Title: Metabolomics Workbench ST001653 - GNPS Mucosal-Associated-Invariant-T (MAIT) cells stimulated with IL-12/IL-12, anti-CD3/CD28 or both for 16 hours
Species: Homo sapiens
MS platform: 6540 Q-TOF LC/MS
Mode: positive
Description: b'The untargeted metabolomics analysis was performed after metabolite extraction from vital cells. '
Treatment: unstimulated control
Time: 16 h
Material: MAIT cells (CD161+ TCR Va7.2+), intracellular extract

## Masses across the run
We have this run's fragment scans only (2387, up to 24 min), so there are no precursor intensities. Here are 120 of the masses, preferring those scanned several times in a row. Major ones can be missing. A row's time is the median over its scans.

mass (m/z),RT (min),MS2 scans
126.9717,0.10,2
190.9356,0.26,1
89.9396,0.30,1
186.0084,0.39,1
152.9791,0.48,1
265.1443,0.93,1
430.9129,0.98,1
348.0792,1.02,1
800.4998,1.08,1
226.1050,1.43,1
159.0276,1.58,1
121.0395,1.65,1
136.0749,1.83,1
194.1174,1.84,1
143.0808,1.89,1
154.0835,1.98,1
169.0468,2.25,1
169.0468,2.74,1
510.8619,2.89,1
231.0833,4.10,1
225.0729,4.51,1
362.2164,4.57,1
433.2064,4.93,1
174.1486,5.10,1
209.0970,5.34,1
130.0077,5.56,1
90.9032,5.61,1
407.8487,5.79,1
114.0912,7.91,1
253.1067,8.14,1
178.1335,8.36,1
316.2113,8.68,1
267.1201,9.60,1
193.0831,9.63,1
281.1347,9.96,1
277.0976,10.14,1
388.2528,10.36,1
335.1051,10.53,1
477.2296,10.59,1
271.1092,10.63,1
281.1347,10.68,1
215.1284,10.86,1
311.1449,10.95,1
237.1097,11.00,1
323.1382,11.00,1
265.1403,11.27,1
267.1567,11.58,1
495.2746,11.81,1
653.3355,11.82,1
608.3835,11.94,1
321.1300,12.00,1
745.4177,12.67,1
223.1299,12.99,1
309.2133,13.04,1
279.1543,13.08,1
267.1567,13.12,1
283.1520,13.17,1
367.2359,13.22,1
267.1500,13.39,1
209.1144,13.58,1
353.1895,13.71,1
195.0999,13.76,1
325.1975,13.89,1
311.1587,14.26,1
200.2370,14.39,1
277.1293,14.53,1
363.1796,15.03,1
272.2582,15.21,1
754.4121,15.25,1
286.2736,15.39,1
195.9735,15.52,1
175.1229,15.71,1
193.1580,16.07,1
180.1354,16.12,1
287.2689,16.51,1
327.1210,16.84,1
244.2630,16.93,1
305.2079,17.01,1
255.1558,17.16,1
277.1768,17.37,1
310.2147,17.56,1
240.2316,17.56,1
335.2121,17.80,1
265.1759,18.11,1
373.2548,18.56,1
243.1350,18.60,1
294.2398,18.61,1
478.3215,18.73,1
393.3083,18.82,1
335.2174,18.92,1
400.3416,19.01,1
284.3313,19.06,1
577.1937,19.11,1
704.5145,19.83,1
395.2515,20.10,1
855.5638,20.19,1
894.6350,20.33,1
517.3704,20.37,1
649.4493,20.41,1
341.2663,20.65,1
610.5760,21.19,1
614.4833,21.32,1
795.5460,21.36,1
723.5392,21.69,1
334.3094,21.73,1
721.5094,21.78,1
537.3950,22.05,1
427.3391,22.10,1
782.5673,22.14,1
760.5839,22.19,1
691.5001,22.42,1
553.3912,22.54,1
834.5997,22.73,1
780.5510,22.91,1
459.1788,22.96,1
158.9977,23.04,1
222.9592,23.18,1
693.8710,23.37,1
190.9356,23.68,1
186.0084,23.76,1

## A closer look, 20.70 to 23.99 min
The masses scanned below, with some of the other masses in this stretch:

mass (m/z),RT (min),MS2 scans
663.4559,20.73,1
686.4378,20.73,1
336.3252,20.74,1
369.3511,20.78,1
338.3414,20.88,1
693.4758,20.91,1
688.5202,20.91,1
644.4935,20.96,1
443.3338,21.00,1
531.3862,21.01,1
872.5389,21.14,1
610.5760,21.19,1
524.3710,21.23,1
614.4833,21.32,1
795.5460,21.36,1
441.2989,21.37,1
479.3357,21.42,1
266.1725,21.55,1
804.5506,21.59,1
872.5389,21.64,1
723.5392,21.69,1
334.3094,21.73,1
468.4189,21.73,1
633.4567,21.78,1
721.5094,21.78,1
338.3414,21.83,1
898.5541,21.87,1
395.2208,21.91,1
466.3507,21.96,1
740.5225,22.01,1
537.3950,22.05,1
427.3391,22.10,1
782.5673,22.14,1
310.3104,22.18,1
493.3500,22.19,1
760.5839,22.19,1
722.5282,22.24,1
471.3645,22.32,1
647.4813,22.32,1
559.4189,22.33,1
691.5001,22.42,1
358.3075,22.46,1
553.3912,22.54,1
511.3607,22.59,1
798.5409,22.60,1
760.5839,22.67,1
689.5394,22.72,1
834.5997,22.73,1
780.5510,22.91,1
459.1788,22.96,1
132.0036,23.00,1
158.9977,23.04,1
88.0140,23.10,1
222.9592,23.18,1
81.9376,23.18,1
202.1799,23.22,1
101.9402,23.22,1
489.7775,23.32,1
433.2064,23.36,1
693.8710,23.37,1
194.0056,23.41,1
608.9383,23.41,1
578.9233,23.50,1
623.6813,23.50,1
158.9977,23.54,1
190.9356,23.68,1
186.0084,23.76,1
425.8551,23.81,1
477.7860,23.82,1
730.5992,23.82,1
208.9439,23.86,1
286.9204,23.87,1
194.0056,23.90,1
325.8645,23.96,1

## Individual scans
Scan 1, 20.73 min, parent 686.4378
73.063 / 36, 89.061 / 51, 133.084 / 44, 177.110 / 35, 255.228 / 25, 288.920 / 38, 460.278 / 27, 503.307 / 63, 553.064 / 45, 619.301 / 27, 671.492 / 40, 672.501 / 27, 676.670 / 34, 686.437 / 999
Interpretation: No confident match or formula.

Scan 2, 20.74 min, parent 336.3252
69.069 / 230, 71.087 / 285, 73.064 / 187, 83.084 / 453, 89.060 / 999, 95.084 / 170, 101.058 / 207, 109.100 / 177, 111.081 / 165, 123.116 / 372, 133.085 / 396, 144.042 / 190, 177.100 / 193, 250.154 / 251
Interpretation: Tentative composition C22H42NO+. This scan alone may not settle the call.

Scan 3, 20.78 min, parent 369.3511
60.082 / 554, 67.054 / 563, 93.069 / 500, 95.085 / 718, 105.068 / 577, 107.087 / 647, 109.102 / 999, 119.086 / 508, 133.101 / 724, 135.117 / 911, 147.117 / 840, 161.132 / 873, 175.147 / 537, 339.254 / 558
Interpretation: Composition C27H45+; not identified further.
Peak assignments:
- 67.054 C5H7+
- 95.085 C7H11+
- 109.102 C8H13+
- 119.086 C9H11+
- 133.101 C10H13+
- 135.117 C10H15+
- 147.117 C11H15+
- 161.132 C12H17+

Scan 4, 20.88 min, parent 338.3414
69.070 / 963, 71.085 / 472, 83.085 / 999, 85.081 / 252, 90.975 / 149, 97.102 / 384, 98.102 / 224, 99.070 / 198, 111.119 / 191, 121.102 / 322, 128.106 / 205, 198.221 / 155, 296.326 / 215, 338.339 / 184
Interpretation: Composition C22H44NO+; not identified further.
Peak assignments:
- 69.070 C5H9+
- 71.085 C5H11+
- 83.085 C6H11+
- 128.106 C7H14NO+
- 198.221 C13H28N+
- 338.339 C22H44NO+ (precursor)

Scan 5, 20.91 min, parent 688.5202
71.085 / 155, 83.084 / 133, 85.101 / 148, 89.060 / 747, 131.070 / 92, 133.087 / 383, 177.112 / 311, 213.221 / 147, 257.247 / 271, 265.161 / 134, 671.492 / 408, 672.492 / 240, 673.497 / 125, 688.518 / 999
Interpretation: Likely formula C34H70O12 ([M+NH4]+, ion C34H74NO12+). Class: Organooxygen compounds.
Peak assignments:
- 71.085 C5H11+
- 85.101 C6H13+
- 89.060 C4H9O2+
- 131.070 C6H11O3+
- 133.087 C6H13O3+
- 177.112 C8H17O4+
- 213.221 C14H29O+
- 257.247 C16H33O2+
- 671.492 C34H71O12+ (NH3 lost)
- 688.518 C34H74NO12+ (precursor)
Structure candidates for C34H70O12 [M+NH4]+, most likely first:
- CCCCCCCCCCCCOCCOCCOCCOCCOCCOCCOCCOCCOCCOCCOCCO: 0.48
- something else: 0.52

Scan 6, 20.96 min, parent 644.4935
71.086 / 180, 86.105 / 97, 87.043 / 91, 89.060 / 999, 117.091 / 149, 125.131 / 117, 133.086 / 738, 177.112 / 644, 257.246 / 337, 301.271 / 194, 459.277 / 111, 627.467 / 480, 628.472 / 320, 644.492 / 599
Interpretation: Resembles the [M+NH4]+ spectrum of Polidocanol (CCCCCCCCCCCCOCCOCCOCCOCCOCCOCCOCCOCCOCCO, m/z 600.4681); the precursor differs by +C2H4O. 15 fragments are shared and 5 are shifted. So [M+NH4]+ of C32H66O11. The link is tentative.
Peak assignments:
- 71.086 C5H11+
- 89.060 C4H9O2+
- 117.091 C6H13O2+
- 125.131 C9H17+
- 133.086 C6H13O3+
- 177.112 C8H17O4+
- 257.246 C16H33O2+
- 459.277 C20H43O11+
- 627.467 C32H67O11+ (NH3 lost)
- 644.492 C32H70NO11+ (precursor)

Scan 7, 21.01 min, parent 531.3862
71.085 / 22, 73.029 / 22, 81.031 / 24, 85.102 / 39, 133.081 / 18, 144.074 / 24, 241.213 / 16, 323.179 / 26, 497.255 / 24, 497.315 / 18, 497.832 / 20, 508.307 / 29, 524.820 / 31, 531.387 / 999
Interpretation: Tentative composition C27H56NaO8+. This scan alone may not settle the call.

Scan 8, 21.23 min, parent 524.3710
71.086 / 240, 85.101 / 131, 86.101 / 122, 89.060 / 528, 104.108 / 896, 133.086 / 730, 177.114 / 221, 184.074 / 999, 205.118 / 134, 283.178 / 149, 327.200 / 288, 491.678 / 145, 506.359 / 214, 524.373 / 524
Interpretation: Level 3: LPC 18:0 | C26H54NO7P | [M+H]+.
Peak assignments:
- 71.086 C5H11+
- 85.101 C6H13+
- 104.108 C5H14NO+
- 184.074 C5H15NO4P+
- 283.178 C15H25NO4+•
- 506.359 C26H53NO6P+ (H2O lost)
- 524.373 C26H55NO7P+ (precursor)

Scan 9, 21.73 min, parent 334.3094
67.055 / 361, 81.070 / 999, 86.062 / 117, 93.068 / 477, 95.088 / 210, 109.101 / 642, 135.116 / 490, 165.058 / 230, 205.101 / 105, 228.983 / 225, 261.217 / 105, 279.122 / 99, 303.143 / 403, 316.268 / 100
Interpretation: Composition C22H40NO+; not identified further.
Peak assignments:
- 67.055 C5H7+
- 81.070 C6H9+
- 109.101 C8H13+
- 135.116 C10H15+

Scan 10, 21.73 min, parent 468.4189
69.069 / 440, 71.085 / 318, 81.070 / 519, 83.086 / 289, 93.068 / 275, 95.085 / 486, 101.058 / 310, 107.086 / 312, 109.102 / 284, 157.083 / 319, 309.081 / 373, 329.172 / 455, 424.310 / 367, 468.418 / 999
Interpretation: Unassigned.

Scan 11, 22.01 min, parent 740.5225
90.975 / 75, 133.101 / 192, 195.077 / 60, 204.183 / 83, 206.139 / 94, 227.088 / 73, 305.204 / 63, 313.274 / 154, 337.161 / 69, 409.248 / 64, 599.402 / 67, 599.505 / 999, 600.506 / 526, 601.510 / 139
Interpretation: phosphatidylethanolamine; PE 36:4; C41H74NO8P; [M+H]+.
Peak assignments:
- 133.101 C10H13+
- 195.077 C7H16O4P+
- 206.139 C9H20NO4+
- 313.274 C19H37O3+
- 409.248 C23H38O4P+
- 599.505 C39H67O4+

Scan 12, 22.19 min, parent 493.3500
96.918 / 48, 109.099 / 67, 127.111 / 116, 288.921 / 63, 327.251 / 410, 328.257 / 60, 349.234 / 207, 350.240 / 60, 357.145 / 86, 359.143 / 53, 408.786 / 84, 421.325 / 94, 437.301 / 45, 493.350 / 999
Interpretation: Tentative composition C27H50NaO6+.
Peak assignments:
- 127.111 C8H15O+
- 349.234 C19H34NaO4+
- 493.350 C27H50NaO6+ (precursor)

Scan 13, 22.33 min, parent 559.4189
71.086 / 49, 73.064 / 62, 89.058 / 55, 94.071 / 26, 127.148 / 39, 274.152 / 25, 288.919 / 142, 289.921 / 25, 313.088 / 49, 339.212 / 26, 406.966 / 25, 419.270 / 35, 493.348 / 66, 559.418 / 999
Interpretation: Unknown.

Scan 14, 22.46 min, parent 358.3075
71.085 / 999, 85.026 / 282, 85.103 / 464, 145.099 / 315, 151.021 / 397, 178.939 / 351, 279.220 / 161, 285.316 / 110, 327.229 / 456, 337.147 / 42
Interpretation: Composition C22H41NNaO+; not identified further. Another ion of the same compound would help confirm this.

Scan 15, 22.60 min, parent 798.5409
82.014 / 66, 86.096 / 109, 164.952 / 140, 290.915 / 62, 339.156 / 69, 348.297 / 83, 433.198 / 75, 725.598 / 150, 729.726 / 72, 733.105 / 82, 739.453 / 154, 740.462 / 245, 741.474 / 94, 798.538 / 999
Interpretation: Tentative composition C42H82KNO8P+. This scan alone may not settle the call.

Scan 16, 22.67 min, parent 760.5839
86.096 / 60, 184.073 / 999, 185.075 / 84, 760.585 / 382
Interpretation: [M+H]+ of PC 34:1, C42H82NO8P (rule-based lipid annotation). Only the total of carbons and double bonds is known.
Peak assignments:
- 86.096 C5H12N+
- 184.073 C5H15NO4P+
- 760.585 C42H83NO8P+ (precursor)

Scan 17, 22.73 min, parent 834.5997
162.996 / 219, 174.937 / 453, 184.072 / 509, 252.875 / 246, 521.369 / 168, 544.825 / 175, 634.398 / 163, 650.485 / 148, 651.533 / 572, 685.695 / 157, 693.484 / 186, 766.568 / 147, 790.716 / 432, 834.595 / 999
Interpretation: Likely the lipid PC 40:6 (C48H84NO8P, [M+H]+).

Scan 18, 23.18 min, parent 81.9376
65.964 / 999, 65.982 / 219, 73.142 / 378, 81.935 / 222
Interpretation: Reads as inorganic or metal-containing ion. This scan alone may not settle the call.

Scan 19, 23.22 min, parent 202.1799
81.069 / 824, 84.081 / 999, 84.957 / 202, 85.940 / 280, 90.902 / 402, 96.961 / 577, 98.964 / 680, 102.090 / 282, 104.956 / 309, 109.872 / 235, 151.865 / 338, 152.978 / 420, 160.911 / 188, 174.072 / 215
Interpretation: Likely formula C11H23NO2 ([M+H]+, ion C11H24NO2+). Some main peaks are unassigned, so the spectrum may be mixed.

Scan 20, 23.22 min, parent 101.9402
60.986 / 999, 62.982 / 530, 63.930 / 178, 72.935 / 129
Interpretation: Reads as inorganic or metal-containing ion.

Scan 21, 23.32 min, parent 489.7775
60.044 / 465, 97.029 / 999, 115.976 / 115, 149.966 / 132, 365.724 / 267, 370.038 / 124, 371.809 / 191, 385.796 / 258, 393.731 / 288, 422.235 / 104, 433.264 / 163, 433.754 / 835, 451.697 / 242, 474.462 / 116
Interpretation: Unassigned.

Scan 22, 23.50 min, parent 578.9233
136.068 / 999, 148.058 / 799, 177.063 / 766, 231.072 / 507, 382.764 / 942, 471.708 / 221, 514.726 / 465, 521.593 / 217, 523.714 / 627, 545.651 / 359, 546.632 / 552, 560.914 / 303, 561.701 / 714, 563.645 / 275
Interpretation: Reads as inorganic or metal-containing ion.

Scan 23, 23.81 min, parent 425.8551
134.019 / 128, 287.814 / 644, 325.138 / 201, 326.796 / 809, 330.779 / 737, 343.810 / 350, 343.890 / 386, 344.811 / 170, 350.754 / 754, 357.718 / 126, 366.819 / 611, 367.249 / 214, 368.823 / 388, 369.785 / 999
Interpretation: Reads as inorganic or metal-containing ion.

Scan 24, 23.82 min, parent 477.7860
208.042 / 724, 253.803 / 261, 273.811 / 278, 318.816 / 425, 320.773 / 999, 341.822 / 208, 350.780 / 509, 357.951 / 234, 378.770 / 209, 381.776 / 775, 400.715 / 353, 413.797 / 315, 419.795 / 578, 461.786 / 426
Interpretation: Reads as inorganic or metal-containing ion.

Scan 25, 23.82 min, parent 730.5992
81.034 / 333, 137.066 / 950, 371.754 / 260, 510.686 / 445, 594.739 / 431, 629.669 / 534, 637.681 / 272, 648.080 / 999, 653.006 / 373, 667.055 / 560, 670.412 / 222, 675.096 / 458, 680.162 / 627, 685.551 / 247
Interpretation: Not annotated.

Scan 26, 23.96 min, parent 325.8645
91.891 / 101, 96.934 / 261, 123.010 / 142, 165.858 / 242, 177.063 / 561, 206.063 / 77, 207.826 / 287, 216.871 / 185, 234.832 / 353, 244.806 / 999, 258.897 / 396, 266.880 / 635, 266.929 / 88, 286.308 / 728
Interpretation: Reads as inorganic or metal-containing ion.

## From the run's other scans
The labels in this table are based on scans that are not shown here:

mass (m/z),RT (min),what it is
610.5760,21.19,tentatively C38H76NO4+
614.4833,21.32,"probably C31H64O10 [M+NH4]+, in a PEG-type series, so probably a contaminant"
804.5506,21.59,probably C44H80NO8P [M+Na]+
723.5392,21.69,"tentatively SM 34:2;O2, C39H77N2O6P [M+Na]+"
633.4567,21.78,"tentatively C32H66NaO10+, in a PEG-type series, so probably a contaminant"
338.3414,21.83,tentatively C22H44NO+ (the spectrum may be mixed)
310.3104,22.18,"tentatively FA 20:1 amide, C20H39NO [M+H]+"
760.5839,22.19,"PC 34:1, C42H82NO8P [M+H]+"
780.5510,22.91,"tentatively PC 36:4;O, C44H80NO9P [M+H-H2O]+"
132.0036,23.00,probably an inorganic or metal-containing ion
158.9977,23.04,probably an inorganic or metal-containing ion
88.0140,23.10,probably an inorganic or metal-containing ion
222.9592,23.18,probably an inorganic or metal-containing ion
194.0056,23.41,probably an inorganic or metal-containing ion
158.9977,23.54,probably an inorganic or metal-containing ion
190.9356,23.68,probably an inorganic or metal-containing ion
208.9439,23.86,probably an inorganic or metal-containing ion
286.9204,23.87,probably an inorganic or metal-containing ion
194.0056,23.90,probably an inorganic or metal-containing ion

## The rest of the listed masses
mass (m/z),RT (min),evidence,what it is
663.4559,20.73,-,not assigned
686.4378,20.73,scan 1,not assigned
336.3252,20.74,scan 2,tentatively C22H42NO+
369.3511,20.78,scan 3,C27H45+
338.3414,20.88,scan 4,C22H44NO+
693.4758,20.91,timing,"probably [M+Na]+ of the molecule that gives 688.5202 (C34H70O12), in a PEG-type series, so probably a contaminant"
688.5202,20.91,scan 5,"probably C34H70O12 [M+NH4]+, in a PEG-type series, so probably a contaminant"
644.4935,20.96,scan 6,"probably C32H66O11 [M+NH4]+, in a PEG-type series, so probably a contaminant"
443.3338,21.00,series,"likely an ethoxylated polymer, in a series 44.026 Da apart in neutral mass"
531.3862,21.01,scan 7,"tentatively C27H56NaO8+, in a PEG-type series, so probably a contaminant"
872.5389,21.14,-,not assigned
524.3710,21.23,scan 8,"LPC 18:0, C26H54NO7P [M+H]+"
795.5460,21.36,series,"likely an ethoxylated polymer, in a series 44.026 Da apart in neutral mass"
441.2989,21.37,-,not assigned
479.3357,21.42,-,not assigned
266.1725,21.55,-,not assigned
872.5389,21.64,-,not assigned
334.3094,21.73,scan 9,C22H40NO+
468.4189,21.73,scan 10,not assigned
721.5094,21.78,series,"likely an ethoxylated polymer, in a series 44.026 Da apart in neutral mass"
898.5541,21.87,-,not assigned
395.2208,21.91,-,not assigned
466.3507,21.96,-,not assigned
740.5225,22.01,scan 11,"PE 36:4, C41H74NO8P [M+H]+"
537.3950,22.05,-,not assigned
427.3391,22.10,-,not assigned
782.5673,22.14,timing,probably [M+Na]+ of the molecule that gives 760.5839 (PC 34:1)
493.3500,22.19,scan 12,tentatively C27H50NaO6+
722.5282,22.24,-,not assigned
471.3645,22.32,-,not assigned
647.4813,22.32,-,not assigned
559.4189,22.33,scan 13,not assigned
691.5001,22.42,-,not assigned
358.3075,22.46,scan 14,probably C22H41NNaO+
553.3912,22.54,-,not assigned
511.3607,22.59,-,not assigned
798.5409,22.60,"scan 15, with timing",probably [M+K]+ of the molecule that gives 760.5839 (PC 34:1)
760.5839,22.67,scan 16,"PC 34:1, C42H82NO8P [M+H]+"
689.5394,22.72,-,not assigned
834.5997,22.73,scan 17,"likely PC 40:6, C48H84NO8P [M+H]+"
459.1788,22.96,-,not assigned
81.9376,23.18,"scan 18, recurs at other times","probably an inorganic or metal-containing ion (perhaps background, or a peak's tail)"
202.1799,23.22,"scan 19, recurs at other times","probably C11H23NO2 [M+H]+ (the spectrum may be mixed) (perhaps background, or a peak's tail)"
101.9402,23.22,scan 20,probably an inorganic or metal-containing ion
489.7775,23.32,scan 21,not assigned
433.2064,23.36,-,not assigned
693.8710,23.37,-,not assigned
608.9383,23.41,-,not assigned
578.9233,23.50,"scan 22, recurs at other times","probably an inorganic or metal-containing ion (perhaps background, or a peak's tail)"
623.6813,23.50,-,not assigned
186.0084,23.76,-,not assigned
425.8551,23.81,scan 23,probably an inorganic or metal-containing ion
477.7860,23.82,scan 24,probably an inorganic or metal-containing ion
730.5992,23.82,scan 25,not assigned
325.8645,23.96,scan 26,probably an inorganic or metal-containing ion

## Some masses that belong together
- At 20.91 min, 2 masses probably come from one molecule, C34H70O12, in a PEG-type series, so probably a contaminant: 688.5202 [M+NH4]+ and 693.4758 [M+Na]+.
- At 22.19 min, 2 masses probably come from one molecule, PC 34:1 (C42H82NO8P): 760.5839 [M+H]+ and 782.5673 [M+Na]+.
- At 22.67 min, 2 masses probably come from one molecule, PC 34:1 (C42H82NO8P): 760.5839 [M+H]+ and 798.5409 [M+K]+.